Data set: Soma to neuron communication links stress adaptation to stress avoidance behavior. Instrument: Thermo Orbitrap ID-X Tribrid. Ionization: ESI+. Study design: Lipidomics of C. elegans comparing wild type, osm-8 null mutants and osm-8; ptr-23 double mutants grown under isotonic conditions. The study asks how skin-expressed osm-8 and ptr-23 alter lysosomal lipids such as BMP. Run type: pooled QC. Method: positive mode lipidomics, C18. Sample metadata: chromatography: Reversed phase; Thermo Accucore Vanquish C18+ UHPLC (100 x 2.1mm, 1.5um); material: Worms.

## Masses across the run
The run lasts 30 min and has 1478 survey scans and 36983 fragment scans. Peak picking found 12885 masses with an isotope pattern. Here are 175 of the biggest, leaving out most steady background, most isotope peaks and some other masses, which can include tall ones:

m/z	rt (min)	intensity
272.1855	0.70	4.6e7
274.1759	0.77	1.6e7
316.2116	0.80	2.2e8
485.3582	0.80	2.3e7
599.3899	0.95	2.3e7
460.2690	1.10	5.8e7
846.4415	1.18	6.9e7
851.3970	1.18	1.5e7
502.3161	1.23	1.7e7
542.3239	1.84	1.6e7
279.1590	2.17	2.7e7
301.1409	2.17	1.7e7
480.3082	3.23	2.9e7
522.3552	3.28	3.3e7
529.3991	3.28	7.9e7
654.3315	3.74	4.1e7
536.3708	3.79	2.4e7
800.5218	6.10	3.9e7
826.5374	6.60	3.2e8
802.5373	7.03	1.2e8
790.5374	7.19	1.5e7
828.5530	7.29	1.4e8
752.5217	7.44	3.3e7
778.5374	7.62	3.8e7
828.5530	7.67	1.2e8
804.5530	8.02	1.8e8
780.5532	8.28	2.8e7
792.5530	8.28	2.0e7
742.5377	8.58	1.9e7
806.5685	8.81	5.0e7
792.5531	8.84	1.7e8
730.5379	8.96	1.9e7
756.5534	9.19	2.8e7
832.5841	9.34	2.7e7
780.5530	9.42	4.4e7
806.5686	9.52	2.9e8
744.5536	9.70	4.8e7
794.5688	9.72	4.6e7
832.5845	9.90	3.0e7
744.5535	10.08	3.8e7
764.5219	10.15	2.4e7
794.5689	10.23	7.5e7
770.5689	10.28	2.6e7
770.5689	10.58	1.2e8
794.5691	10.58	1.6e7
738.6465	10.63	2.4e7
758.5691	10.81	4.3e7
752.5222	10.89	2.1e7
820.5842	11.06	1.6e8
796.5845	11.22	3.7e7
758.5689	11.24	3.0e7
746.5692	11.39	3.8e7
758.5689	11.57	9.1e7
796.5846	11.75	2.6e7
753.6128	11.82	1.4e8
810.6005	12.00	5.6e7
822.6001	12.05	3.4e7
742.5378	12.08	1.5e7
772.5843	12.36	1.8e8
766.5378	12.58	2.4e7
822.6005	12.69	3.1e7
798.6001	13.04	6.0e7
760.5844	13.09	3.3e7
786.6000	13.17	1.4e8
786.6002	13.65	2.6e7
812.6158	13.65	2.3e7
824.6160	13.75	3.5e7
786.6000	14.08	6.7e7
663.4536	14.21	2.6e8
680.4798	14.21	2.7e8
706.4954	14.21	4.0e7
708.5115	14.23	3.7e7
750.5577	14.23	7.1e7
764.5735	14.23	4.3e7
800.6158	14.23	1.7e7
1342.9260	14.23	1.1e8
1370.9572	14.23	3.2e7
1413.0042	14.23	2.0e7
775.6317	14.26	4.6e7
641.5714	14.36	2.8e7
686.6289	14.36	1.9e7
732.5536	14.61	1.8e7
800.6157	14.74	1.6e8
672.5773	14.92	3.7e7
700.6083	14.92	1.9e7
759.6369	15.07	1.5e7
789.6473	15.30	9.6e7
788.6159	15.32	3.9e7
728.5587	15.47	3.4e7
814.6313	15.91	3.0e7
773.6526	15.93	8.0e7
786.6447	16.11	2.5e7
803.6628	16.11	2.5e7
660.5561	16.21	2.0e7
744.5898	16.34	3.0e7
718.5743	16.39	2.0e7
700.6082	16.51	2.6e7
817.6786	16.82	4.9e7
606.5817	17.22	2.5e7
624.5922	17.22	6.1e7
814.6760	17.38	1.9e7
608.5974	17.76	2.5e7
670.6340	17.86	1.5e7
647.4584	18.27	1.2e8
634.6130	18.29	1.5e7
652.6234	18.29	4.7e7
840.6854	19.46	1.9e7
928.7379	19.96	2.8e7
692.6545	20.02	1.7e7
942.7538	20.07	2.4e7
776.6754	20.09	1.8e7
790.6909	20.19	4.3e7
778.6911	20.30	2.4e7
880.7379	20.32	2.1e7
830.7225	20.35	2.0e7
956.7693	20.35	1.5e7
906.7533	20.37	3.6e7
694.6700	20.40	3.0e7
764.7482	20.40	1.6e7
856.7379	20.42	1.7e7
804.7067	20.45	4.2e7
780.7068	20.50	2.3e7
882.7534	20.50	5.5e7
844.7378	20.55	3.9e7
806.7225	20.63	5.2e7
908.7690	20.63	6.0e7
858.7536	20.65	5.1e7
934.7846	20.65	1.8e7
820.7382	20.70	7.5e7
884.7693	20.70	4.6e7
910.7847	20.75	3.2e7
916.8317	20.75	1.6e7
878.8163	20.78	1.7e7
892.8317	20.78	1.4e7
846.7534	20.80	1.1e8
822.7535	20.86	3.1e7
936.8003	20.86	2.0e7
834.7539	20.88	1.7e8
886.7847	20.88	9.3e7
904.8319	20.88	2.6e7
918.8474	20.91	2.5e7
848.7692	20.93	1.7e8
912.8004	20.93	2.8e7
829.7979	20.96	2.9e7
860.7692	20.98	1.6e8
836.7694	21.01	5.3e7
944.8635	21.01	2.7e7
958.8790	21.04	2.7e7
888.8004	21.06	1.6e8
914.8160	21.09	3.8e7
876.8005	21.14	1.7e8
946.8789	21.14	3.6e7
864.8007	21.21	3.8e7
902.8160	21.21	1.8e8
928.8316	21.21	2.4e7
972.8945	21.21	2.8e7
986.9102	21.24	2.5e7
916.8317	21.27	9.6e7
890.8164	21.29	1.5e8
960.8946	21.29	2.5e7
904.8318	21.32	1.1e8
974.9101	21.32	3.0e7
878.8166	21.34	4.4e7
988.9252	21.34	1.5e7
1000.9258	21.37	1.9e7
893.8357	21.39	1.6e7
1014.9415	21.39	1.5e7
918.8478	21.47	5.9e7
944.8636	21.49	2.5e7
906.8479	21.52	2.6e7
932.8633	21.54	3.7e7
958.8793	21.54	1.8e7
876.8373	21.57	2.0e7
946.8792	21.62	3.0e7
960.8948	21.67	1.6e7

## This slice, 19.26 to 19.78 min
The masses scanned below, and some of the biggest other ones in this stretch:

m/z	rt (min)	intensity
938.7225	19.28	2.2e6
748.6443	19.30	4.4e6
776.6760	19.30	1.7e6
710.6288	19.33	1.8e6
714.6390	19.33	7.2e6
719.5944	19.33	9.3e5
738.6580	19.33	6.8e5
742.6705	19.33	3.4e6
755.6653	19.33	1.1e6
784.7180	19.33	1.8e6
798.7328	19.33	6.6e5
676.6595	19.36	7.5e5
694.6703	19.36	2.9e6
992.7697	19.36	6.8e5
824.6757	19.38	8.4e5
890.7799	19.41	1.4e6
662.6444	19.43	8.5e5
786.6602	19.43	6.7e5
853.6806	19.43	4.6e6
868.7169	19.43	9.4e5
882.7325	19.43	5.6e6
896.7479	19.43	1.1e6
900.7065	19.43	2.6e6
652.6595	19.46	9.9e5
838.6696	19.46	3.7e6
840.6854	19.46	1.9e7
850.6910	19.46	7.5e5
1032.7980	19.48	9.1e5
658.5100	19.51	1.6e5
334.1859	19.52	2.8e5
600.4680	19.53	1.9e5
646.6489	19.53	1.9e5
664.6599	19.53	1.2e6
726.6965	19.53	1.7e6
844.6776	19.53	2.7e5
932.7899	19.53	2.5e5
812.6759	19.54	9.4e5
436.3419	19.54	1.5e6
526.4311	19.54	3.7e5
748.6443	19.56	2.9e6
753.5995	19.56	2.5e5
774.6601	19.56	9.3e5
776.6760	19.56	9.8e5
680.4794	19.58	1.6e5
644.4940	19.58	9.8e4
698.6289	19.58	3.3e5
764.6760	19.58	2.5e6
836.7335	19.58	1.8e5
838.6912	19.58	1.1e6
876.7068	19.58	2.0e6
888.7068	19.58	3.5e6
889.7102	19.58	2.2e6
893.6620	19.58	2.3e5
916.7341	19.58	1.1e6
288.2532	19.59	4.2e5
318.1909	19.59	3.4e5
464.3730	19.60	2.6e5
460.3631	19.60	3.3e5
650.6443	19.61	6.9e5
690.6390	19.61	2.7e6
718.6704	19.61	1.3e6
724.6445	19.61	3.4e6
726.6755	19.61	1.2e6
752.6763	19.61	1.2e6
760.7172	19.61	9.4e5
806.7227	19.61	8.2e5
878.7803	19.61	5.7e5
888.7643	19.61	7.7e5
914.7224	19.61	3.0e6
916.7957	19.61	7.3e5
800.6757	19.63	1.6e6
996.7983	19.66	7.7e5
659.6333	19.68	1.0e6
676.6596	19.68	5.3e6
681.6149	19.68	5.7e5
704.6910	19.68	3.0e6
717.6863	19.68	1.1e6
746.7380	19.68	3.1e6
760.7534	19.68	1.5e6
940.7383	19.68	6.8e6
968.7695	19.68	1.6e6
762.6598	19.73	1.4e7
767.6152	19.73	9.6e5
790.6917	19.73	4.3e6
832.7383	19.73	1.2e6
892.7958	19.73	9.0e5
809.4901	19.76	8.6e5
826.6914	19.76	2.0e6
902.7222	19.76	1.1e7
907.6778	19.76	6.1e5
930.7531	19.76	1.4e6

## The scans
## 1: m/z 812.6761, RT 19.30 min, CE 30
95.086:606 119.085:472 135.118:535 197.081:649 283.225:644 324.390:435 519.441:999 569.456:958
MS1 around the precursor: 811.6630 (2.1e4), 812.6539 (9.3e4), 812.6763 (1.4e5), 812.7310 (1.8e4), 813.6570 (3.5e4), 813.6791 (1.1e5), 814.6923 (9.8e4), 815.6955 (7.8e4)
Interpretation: Ion C51H90NO6+, likely [M+NH4]+ of C51H86O6; structure open. Class: Glycerolipids.
Peaks: 95.086 C7H11+; 119.085 C9H11+; 519.441 C33H59O4+; 569.456 C37H61O4+

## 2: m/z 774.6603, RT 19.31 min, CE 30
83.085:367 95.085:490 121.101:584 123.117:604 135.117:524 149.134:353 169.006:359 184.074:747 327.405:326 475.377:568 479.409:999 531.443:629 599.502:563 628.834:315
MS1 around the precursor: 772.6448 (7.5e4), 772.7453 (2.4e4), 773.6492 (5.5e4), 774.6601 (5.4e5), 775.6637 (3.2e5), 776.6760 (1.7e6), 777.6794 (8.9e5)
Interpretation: [M+NH4]+ of TG 45:4, C48H84O6 (rule-based lipid annotation).
Peaks: 83.085 C6H11+; 95.085 C7H11+; 121.101 C9H13+; 123.117 C9H15+; 135.117 C10H15+; 475.377 C30H51O4+; 479.409 C30H55O4+; 599.502 C39H67O4+

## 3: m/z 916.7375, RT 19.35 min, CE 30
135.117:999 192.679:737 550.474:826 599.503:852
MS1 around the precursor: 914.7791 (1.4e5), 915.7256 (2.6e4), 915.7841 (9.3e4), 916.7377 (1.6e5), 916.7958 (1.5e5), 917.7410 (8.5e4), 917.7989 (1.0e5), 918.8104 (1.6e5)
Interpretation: Ion formula probably C59H98NO6+.
Peaks: 135.117 C10H15+; 550.474 C38H62O2+•; 599.503 C39H67O4+

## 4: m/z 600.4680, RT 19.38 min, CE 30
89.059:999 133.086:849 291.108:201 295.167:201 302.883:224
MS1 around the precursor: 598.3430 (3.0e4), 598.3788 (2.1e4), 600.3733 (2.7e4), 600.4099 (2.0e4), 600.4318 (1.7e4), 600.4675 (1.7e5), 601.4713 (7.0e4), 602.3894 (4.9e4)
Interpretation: Tentatively Polidocanol, CCCCCCCCCCCCOCCOCCOCCOCCOCCOCCOCCOCCOCCO or a related isomer (C30H62O10, [M+NH4]+). Class: Organooxygen compounds.
Peaks: 89.059 C4H9O2+; 133.086 C6H13O3+
Structure candidates for C30H62O10 [M+NH4]+, most likely first: 0.32 Polidocanol, CCCCCCCCCCCCOCCOCCOCCOCCOCCOCCOCCOCCOCCO; 0.06 CCCCCCOCCOCCOCCOCCOCCOCCOCCOCCOCCOCCCCCC; 0.05 CCCCCCCOCCOCCOCCOCCOCCOCCOCCOCCOCCOCCCCC; 0.57 something else

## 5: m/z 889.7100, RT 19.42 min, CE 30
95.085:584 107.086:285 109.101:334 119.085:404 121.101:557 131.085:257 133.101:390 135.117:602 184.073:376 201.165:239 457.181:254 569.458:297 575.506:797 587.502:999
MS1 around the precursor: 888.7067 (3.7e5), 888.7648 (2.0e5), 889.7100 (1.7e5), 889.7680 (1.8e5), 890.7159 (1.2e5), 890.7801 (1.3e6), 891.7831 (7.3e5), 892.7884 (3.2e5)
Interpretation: By mass alone: 135.117 C10H15+, 133.101 C10H13+, 131.085 C10H11+, 121.101 C9H13+, 119.085 C9H11+, 109.101 C8H13+, 95.085 C7H11+. The spectrum may be mixed.

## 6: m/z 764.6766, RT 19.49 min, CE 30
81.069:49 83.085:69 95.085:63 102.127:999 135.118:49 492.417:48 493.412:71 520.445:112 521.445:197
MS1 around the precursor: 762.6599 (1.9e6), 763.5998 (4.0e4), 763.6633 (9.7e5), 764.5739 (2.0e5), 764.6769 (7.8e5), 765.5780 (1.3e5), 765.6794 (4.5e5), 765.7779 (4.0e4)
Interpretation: Composition C47H90NO6+; not identified further. Class: Glycerolipids.
Peaks: 81.069 C6H9+; 83.085 C6H11+; 95.085 C7H11+

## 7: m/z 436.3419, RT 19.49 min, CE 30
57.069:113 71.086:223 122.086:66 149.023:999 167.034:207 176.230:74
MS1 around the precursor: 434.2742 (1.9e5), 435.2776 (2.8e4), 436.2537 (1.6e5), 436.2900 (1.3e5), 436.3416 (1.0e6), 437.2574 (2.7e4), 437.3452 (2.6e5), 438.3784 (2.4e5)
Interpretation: Ion C26H46NO4+, likely [M+NH4]+ of C26H42O4; structure open. Class: Benzene and substituted derivatives.
Peaks: 57.069 C4H9+; 71.086 C5H11+; 149.023 C8H5O3+; 167.034 C8H7O4+
Structure candidates for C26H42O4 [M+NH4]+, most likely first: 0.11 Dinonyl phthalate, CCCCCCCCCOC(=O)c1ccccc1C(=O)OCCCCCCCCC; 0.05 Octyl decyl phthalate, CCCCCCCCCCOC(=O)c1ccccc1C(=O)OCCCCCCCC; 0.04 1-O-heptyl 2-O-undecyl benzene-1,2-dicarboxylate, CCCCCCCCCCCOC(=O)c1ccccc1C(=O)OCCCCCCC; 0.03 bis(2-ethylheptyl) benzene-1,2-dicarboxylate, CCCCCC(CC)COC(=O)c1ccccc1C(=O)OCC(CC)CCCCC; 0.77 something else

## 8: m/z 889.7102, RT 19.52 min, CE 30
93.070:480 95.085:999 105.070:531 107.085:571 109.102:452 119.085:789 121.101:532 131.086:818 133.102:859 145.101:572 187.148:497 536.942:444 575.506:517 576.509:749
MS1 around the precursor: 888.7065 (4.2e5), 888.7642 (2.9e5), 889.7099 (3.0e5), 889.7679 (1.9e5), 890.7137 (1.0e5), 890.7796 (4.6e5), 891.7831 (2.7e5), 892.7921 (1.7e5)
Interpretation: Composition C57H94NO6+; not identified further. Class: Glycerolipids. The selected precursor is its M+1 isotope peak.

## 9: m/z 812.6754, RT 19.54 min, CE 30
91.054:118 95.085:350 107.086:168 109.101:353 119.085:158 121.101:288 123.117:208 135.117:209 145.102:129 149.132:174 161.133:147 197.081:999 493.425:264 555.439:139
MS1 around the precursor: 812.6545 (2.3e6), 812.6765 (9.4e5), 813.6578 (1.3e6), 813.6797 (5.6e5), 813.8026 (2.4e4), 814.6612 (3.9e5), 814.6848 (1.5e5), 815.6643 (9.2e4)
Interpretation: Ion formula probably C51H90NO6+.
Peaks: 91.054 C7H7+; 95.085 C7H11+; 107.086 C8H11+; 109.101 C8H13+; 119.085 C9H11+; 121.101 C9H13+; 123.117 C9H15+; 135.117 C10H15+; 145.102 C11H13+; 149.132 C11H17+; 161.133 C12H17+; 197.081 C10H13O4+; 493.425 C31H57O4+; 555.439 C36H59O4+

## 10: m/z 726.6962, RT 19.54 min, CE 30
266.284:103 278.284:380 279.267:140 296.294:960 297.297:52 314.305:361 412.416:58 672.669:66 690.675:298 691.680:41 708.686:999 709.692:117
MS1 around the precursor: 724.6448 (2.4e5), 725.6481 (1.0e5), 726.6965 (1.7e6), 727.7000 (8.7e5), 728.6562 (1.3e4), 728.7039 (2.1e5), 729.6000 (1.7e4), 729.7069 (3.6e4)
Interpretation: Lipid Cer 45:0;O4 (C45H91NO5, [M+H]+); chains and positions are not fixed.
Peaks: 266.284 C18H36N+; 278.284 C19H36N+; 279.267 C19H35O+; 296.294 C19H38NO+; 314.305 C19H40NO2+; 690.675 C45H88NO3+ (2 H2O lost); 708.686 C45H90NO4+ (H2O lost)

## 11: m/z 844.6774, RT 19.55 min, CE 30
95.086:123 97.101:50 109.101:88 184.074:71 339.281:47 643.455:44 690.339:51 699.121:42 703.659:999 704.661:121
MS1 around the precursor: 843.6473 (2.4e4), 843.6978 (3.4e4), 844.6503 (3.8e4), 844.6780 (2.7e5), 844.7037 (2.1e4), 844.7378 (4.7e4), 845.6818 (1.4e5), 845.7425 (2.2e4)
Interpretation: Composition C48H95NO8P+; not identified further. Class: Glycerophospholipids.
Peaks: 95.086 C7H11+; 97.101 C7H13+; 109.101 C8H13+; 703.659 C46H87O4+

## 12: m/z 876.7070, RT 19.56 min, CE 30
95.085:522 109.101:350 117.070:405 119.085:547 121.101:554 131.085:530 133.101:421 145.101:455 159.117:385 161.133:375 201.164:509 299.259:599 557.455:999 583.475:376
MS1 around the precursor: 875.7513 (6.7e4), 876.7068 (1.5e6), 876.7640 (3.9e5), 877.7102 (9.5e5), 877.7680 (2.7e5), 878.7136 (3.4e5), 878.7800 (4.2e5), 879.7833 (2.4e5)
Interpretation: Composition C56H94NO6+; not identified further. Class: Glycerolipids.
Peaks: 95.085 C7H11+; 109.101 C8H13+; 117.070 C9H9+; 119.085 C9H11+; 121.101 C9H13+; 131.085 C10H11+; 133.101 C10H13+; 145.101 C11H13+; 159.117 C12H15+; 161.133 C12H17+; 201.164 C15H21+; 557.455 C36H61O4+; 583.475 C41H61NO+•

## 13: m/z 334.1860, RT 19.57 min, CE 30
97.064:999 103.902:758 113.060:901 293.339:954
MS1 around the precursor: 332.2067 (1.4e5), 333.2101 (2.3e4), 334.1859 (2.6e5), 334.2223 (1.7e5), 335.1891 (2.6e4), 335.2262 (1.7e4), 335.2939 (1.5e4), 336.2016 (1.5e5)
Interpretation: Composition C15H28NO7+; not identified further. A better scan would help confirm this.
Peaks: 97.064 C6H9O+; 113.060 C6H9O2+

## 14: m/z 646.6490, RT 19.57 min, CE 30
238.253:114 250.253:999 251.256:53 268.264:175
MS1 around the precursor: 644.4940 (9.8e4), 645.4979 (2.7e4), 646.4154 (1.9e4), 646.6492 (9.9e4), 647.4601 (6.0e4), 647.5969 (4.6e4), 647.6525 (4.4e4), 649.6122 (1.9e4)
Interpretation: Lipid Cer 43:1;O2 (C43H85NO3, [M+H-H2O]+); chains and positions are not fixed.
Peaks: 250.253 C17H32N+; 268.264 C17H34NO+

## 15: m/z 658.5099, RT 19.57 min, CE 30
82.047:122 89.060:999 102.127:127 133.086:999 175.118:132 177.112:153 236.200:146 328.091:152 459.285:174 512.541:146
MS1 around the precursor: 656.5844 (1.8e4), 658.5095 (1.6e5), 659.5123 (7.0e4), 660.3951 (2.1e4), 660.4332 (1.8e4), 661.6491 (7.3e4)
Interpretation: Ion C33H72NO11+, likely [M+NH4]+ of C33H68O11; structure open. Class: Organooxygen compounds.
Peaks: 89.060 C4H9O2+; 133.086 C6H13O3+; 177.112 C8H17O4+; 236.200 C15H26NO+
Structure candidates for C33H68O11 [M+NH4]+, most likely first: 0.22 C13-Alcohol-10-ethoxylate, CCCCCCCCCCCCCOCCOCCOCCOCCOCCOCCOCCOCCOCCOCCO; 0.20 CCCCCCCCCCCC(C)OCCOCCOCCOCCOCCOCCOCCOCCOCCOCCO; 0.05 CC(C)CCCCCCCCCCOCCOCCOCCOCCOCCOCCOCCOCCOCCOCCO; 0.53 something else

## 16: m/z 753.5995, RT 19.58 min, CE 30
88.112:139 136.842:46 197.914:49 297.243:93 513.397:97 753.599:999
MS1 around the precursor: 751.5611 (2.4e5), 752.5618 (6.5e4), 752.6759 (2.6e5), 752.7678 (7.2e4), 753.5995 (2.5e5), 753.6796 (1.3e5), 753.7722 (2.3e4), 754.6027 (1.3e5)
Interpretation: Composition C46H82NaO6+; not identified further. This ion alone may not settle the call.

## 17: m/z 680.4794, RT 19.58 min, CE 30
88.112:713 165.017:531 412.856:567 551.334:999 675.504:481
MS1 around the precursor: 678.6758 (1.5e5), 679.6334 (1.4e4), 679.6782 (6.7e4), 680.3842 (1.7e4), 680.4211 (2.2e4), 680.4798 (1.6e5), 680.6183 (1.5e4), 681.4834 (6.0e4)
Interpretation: Ion formula probably C42H67NO4P+. This ion alone may not settle the call. Some main peaks are unassigned, so the spectrum may be mixed.

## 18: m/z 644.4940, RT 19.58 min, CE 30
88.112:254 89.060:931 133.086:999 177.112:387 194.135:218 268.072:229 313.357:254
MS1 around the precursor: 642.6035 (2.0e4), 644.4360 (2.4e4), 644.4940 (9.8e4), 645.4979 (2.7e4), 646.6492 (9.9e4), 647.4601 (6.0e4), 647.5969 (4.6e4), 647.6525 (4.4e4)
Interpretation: Composition C32H70NO11+; not identified further. Class: Organooxygen compounds.
Peaks: 89.060 C4H9O2+; 133.086 C6H13O3+; 177.112 C8H17O4+

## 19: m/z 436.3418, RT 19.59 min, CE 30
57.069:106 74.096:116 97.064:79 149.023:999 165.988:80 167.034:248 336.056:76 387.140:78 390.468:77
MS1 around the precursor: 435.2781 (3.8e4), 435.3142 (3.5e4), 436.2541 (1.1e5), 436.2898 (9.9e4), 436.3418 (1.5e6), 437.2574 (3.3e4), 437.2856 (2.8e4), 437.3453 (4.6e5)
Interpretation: Ion C26H46NO4+, likely [M+NH4]+ of C26H42O4; structure open. Class: Benzene and substituted derivatives.
Peaks: 57.069 C4H9+; 97.064 C6H9O+; 149.023 C8H5O3+; 167.034 C8H7O4+

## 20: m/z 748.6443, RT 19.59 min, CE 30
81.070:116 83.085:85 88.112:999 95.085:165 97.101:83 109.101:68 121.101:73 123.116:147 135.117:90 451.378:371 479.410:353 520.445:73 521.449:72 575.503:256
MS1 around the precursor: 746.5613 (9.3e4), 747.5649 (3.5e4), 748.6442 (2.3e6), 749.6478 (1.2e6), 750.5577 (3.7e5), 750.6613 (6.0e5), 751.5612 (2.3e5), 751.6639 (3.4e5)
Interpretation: Composition C46H86NO6+; not identified further. Class: Glycerolipids.
Peaks: 81.070 C6H9+; 83.085 C6H11+; 95.085 C7H11+; 97.101 C7H13+; 109.101 C8H13+; 121.101 C9H13+; 123.116 C9H15+; 135.117 C10H15+; 451.378 C28H51O4+; 479.410 C30H55O4+; 575.503 C37H67O4+

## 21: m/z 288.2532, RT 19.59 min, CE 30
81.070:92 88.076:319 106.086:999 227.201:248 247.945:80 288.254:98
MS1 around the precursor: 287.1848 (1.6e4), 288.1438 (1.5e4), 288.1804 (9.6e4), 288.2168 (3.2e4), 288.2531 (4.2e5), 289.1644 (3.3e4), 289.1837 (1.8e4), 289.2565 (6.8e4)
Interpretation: Lauryl diethanolamide, CCCCCCCCCCCC(=O)N(CCO)CCO or a close isomer (C16H33NO3, [M+H]+). Class: Fatty Acyls.
Peaks: 81.070 C6H9+; 88.076 C4H10NO+; 106.086 C4H12NO2+; 227.201 C14H27O2+ (C2H7NO lost); 288.254 C16H34NO3+ (precursor)
Structure candidates for C16H33NO3 [M+H]+, most likely first: 0.16 Lauryl diethanolamide, CCCCCCCCCCCC(=O)N(CCO)CCO; 0.84 something else

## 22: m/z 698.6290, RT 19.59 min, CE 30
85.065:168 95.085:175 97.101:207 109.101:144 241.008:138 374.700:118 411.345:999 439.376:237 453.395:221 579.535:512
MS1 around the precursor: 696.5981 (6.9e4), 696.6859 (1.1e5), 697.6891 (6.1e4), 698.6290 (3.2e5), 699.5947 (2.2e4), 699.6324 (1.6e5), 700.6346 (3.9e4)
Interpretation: Ion C42H84NO6+, likely [M+NH4]+ of C42H80O6; structure open. Class: Glycerolipids.
Peaks: 85.065 C5H9O+; 95.085 C7H11+; 97.101 C7H13+; 109.101 C8H13+; 411.345 C25H47O4+; 439.376 C27H51O4+; 579.535 C37H71O4+

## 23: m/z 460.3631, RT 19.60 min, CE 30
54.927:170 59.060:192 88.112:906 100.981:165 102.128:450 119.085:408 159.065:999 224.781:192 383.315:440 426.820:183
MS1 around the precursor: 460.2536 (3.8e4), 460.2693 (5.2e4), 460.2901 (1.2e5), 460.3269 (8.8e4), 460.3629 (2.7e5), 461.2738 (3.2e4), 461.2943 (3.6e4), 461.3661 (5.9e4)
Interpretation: Composition C25H50NO6+; not identified further.
Peaks: 119.085 C9H11+; 159.065 C7H11O4+; 383.315 C23H43O4+ (C2H7NO2 lost)

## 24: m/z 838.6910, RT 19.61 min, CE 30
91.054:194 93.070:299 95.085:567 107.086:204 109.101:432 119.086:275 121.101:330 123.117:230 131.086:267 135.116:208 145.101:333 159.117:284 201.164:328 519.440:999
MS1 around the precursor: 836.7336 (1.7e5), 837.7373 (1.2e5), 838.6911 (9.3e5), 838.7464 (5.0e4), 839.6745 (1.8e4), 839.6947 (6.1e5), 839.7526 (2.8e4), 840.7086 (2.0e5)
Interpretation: Ion C53H92NO6+, likely [M+NH4]+ of C53H88O6; structure open. Class: Glycerolipids.
Peaks: 91.054 C7H7+; 93.070 C7H9+; 95.085 C7H11+; 107.086 C8H11+; 109.101 C8H13+; 119.086 C9H11+; 121.101 C9H13+; 123.117 C9H15+; 131.086 C10H11+; 135.116 C10H15+; 145.101 C11H13+; 159.117 C12H15+; 201.164 C15H21+; 519.440 C33H59O4+

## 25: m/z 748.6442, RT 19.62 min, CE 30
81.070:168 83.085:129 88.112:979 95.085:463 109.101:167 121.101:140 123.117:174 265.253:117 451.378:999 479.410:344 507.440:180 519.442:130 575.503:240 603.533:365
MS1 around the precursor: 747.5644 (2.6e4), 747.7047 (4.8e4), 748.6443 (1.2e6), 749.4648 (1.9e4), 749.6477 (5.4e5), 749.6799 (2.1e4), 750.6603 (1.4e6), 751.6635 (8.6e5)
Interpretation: Composition C46H86NO6+; not identified further. Class: Glycerolipids.
Peaks: 81.070 C6H9+; 83.085 C6H11+; 95.085 C7H11+; 109.101 C8H13+; 121.101 C9H13+; 123.117 C9H15+; 451.378 C28H51O4+; 479.410 C30H55O4+; 507.440 C32H59O4+; 575.503 C37H67O4+; 603.533 C39H71O4+

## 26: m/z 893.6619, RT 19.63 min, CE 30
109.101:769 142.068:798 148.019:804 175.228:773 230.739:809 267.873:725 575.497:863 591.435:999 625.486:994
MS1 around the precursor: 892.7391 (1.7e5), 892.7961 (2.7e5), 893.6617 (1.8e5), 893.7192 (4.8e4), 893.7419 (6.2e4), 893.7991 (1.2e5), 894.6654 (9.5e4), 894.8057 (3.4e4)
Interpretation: Ion formula probably C57H90NaO6+. This ion alone may not settle the call. The spectrum may be mixed.

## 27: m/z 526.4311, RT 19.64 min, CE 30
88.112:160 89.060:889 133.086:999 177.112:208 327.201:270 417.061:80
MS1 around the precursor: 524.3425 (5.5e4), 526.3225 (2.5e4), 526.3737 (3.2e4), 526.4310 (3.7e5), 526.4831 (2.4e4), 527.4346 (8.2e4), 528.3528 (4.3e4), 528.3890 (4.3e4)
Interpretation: Ion C27H60NO8+, likely [M+NH4]+ of C27H56O8; structure open. Class: Organooxygen compounds.
Peaks: 327.201 C14H31O8+
Structure candidates for C27H56O8 [M+NH4]+, most likely first: 0.19 CCCCCCCCCCCCCOCCOCCOCCOCCOCCOCCOCCO; 0.10 CCCCCCCCCCCC(C)OCCOCCOCCOCCOCCOCCOCCO (in silico); 0.71 something else

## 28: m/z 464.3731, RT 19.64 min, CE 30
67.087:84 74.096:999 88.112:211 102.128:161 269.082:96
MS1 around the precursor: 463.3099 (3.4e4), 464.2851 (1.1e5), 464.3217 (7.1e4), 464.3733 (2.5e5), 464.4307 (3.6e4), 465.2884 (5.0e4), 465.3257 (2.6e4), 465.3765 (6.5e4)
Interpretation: Composition C28H50NO4+; not identified further.
Peaks: 74.096 C4H12N+; 88.112 C5H14N+; 102.128 C6H16N+

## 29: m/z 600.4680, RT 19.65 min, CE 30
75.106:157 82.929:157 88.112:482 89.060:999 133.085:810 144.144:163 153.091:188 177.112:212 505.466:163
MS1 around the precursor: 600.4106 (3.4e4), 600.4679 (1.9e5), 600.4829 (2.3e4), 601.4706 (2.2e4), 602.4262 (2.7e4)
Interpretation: Composition C30H66NO10+; not identified further. Class: Organooxygen compounds.
Peaks: 89.060 C4H9O2+; 133.085 C6H13O3+; 153.091 C9H13O2+; 177.112 C8H17O4+

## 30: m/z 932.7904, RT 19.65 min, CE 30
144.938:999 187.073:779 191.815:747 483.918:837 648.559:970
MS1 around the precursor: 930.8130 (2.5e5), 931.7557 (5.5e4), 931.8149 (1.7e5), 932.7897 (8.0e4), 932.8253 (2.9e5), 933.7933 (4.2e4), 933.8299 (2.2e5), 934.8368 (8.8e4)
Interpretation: Ion formula probably C57H106NO8+. A better scan would help confirm this. The spectrum may be mixed.

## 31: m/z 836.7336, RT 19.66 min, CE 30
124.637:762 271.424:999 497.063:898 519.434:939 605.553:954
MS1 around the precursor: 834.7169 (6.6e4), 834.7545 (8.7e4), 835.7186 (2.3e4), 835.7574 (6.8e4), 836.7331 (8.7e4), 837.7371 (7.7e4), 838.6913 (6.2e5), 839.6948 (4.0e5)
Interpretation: Ion formula probably C51H98NO7+. A better scan would help confirm this. Some main peaks are unassigned, so the spectrum may be mixed.

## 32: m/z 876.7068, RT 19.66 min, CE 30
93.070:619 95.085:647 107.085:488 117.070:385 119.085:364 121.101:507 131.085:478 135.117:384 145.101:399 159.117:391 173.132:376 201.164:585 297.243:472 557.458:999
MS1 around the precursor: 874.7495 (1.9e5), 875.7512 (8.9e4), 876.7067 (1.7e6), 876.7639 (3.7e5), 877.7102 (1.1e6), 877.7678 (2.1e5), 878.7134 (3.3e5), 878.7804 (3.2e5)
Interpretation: Composition C56H94NO6+; not identified further. Class: Glycerolipids.
Peaks: 93.070 C7H9+; 95.085 C7H11+; 107.085 C8H11+; 117.070 C9H9+; 119.085 C9H11+; 121.101 C9H13+; 131.085 C10H11+; 135.117 C10H15+; 145.101 C11H13+; 159.117 C12H15+; 173.132 C13H17+; 201.164 C15H21+; 557.458 C39H59NO+•

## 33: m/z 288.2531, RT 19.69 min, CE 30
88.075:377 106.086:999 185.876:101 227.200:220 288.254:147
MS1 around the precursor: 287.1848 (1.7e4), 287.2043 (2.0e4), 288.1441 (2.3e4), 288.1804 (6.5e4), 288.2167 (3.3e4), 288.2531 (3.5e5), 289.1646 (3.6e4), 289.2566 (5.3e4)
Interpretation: Lauryl diethanolamide, CCCCCCCCCCCC(=O)N(CCO)CCO or a close isomer (C16H33NO3, [M+H]+). Class: Fatty Acyls.
Peaks: 88.075 C4H10NO+; 106.086 C4H12NO2+; 227.200 C14H27O2+ (C2H7NO lost); 288.254 C16H34NO3+ (precursor)
Structure candidates for C16H33NO3 [M+H]+, most likely first: 0.16 Lauryl diethanolamide, CCCCCCCCCCCC(=O)N(CCO)CCO; 0.84 something else

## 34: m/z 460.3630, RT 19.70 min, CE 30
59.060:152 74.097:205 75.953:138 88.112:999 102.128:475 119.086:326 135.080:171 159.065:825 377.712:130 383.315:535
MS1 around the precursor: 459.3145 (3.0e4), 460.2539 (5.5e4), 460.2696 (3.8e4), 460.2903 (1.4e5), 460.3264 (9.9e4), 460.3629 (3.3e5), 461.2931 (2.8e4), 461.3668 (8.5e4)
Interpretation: Composition C25H50NO6+; not identified further.
Peaks: 119.086 C9H11+; 135.080 C9H11O+; 159.065 C7H11O4+; 383.315 C23H43O4+ (C2H7NO2 lost)

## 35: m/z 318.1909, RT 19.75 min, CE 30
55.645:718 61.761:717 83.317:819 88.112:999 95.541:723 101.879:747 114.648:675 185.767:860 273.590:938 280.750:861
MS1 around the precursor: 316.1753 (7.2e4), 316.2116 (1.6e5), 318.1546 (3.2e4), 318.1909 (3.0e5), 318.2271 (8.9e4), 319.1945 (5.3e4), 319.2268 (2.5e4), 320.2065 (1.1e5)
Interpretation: Composition C15H28NO6+; not identified further. A better scan would help confirm this. Some main peaks are unassigned, so the spectrum may be mixed.

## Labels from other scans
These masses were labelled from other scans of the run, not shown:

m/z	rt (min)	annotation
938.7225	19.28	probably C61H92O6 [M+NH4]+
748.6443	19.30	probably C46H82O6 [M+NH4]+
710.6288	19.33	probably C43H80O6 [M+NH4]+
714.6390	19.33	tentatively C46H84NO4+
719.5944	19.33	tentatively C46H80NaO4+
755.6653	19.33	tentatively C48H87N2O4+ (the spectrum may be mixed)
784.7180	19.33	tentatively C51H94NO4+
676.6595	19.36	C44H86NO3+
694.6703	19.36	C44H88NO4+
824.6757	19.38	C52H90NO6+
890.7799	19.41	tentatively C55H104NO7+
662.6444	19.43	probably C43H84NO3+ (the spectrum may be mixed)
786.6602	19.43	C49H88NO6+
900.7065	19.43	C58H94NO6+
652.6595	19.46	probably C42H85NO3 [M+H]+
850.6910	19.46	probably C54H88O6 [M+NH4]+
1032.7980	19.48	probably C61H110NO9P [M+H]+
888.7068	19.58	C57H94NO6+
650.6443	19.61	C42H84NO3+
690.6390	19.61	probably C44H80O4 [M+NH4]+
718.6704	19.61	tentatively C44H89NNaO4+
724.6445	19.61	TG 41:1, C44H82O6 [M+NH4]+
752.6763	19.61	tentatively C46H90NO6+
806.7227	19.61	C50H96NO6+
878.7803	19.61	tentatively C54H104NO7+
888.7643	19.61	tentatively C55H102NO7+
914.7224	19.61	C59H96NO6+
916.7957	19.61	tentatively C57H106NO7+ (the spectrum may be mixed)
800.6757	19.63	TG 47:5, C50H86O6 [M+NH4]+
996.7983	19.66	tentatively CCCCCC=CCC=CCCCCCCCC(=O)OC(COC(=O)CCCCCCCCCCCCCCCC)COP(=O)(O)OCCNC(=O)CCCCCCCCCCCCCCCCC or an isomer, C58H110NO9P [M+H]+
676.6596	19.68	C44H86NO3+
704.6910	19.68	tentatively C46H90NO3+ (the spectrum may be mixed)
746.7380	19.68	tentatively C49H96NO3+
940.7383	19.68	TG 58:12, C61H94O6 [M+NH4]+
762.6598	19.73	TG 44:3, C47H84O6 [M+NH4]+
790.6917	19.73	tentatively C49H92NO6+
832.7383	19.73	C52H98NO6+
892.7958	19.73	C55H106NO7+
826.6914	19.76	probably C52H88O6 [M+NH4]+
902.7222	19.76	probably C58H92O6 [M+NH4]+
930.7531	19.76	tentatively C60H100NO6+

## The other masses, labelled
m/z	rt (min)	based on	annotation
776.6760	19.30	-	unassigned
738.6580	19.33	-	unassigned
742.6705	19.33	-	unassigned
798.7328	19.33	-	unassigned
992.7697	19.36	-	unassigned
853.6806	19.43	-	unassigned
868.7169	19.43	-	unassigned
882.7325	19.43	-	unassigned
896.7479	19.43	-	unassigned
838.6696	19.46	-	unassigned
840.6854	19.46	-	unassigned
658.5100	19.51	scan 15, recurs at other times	probably C33H68O11 [M+NH4]+ (perhaps background, or a peak's tail)
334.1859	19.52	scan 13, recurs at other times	probably C15H28NO7+ (perhaps background, or a peak's tail)
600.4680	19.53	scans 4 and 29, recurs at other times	tentatively Polidocanol or an isomer, C30H62O10 [M+NH4]+, usually a lab contaminant (perhaps background, or a peak's tail)
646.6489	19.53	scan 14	Cer 43:1;O2, C43H85NO3 [M+H-H2O]+
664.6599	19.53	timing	probably [M+H]+ of the molecule that gives 646.6489 (Cer 43:1;O2)
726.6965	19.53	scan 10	Cer 45:0;O4, C45H91NO5 [M+H]+
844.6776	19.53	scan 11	C48H95NO8P+
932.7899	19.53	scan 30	tentatively C57H106NO8+ (the spectrum may be mixed)
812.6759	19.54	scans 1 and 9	probably C51H86O6 [M+NH4]+
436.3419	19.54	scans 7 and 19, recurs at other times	probably C26H42O4 [M+NH4]+ (perhaps background, or a peak's tail)
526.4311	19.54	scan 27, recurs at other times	probably C27H56O8 [M+NH4]+ (perhaps background, or a peak's tail)
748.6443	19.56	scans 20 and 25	C46H86NO6+
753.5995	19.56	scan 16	probably C46H82NaO6+
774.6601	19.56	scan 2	TG 45:4, C48H84O6 [M+NH4]+
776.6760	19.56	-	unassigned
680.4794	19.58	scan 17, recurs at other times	tentatively C42H67NO4P+ (the spectrum may be mixed) (perhaps background, or a peak's tail)
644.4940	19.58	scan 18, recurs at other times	C32H70NO11+ (perhaps background, or a peak's tail)
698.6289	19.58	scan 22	probably C42H80O6 [M+NH4]+
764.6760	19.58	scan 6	C47H90NO6+
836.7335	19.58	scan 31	tentatively C51H98NO7+ (the spectrum may be mixed)
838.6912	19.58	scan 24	probably C53H88O6 [M+NH4]+
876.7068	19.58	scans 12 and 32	C56H94NO6+
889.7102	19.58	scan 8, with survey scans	probably an isotope peak of 888.7068
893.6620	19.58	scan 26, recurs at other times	tentatively C57H90NaO6+ (the spectrum may be mixed) (perhaps background, or a peak's tail)
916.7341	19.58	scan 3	tentatively C59H98NO6+
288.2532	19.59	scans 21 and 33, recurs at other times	Lauryl diethanolamide or an isomer, C16H33NO3 [M+H]+, usually a lab contaminant (perhaps background, or a peak's tail)
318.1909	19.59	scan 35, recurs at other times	probably C15H28NO6+ (the spectrum may be mixed) (perhaps background, or a peak's tail)
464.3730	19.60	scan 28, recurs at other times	C28H50NO4+ (perhaps background, or a peak's tail)
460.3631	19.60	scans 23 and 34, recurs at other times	C25H50NO6+ (perhaps background, or a peak's tail)
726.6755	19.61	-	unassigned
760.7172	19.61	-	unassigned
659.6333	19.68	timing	probably [M+H]+ of the molecule that gives 676.6596 (C44H82O3)
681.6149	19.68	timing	probably [M+Na]+ of the molecule that gives 676.6596 (C44H82O3)
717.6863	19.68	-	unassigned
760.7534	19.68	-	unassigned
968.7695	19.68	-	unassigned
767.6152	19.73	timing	probably [M+Na]+ of the molecule that gives 762.6598 (TG 44:3)
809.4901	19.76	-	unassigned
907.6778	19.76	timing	probably [M+Na]+ of the molecule that gives 902.7222 (C58H92O6)

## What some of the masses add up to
- At 19.53 min, 2 masses probably come from one molecule, Cer 43:1;O2 (C43H85NO3): 646.6489 [M+H-H2O]+ and 664.6599 [M+H]+.
- At 19.68 min, 3 masses probably come from one molecule, C44H82O3: 676.6596 [M+NH4]+, 659.6333 [M+H]+ and 681.6149 [M+Na]+.
- At 19.73 min, 2 masses probably come from one molecule, TG 44:3 (C47H84O6): 762.6598 [M+NH4]+ and 767.6152 [M+Na]+.
- At 19.76 min, 2 masses probably come from one molecule, C58H92O6: 902.7222 [M+NH4]+ and 907.6778 [M+Na]+.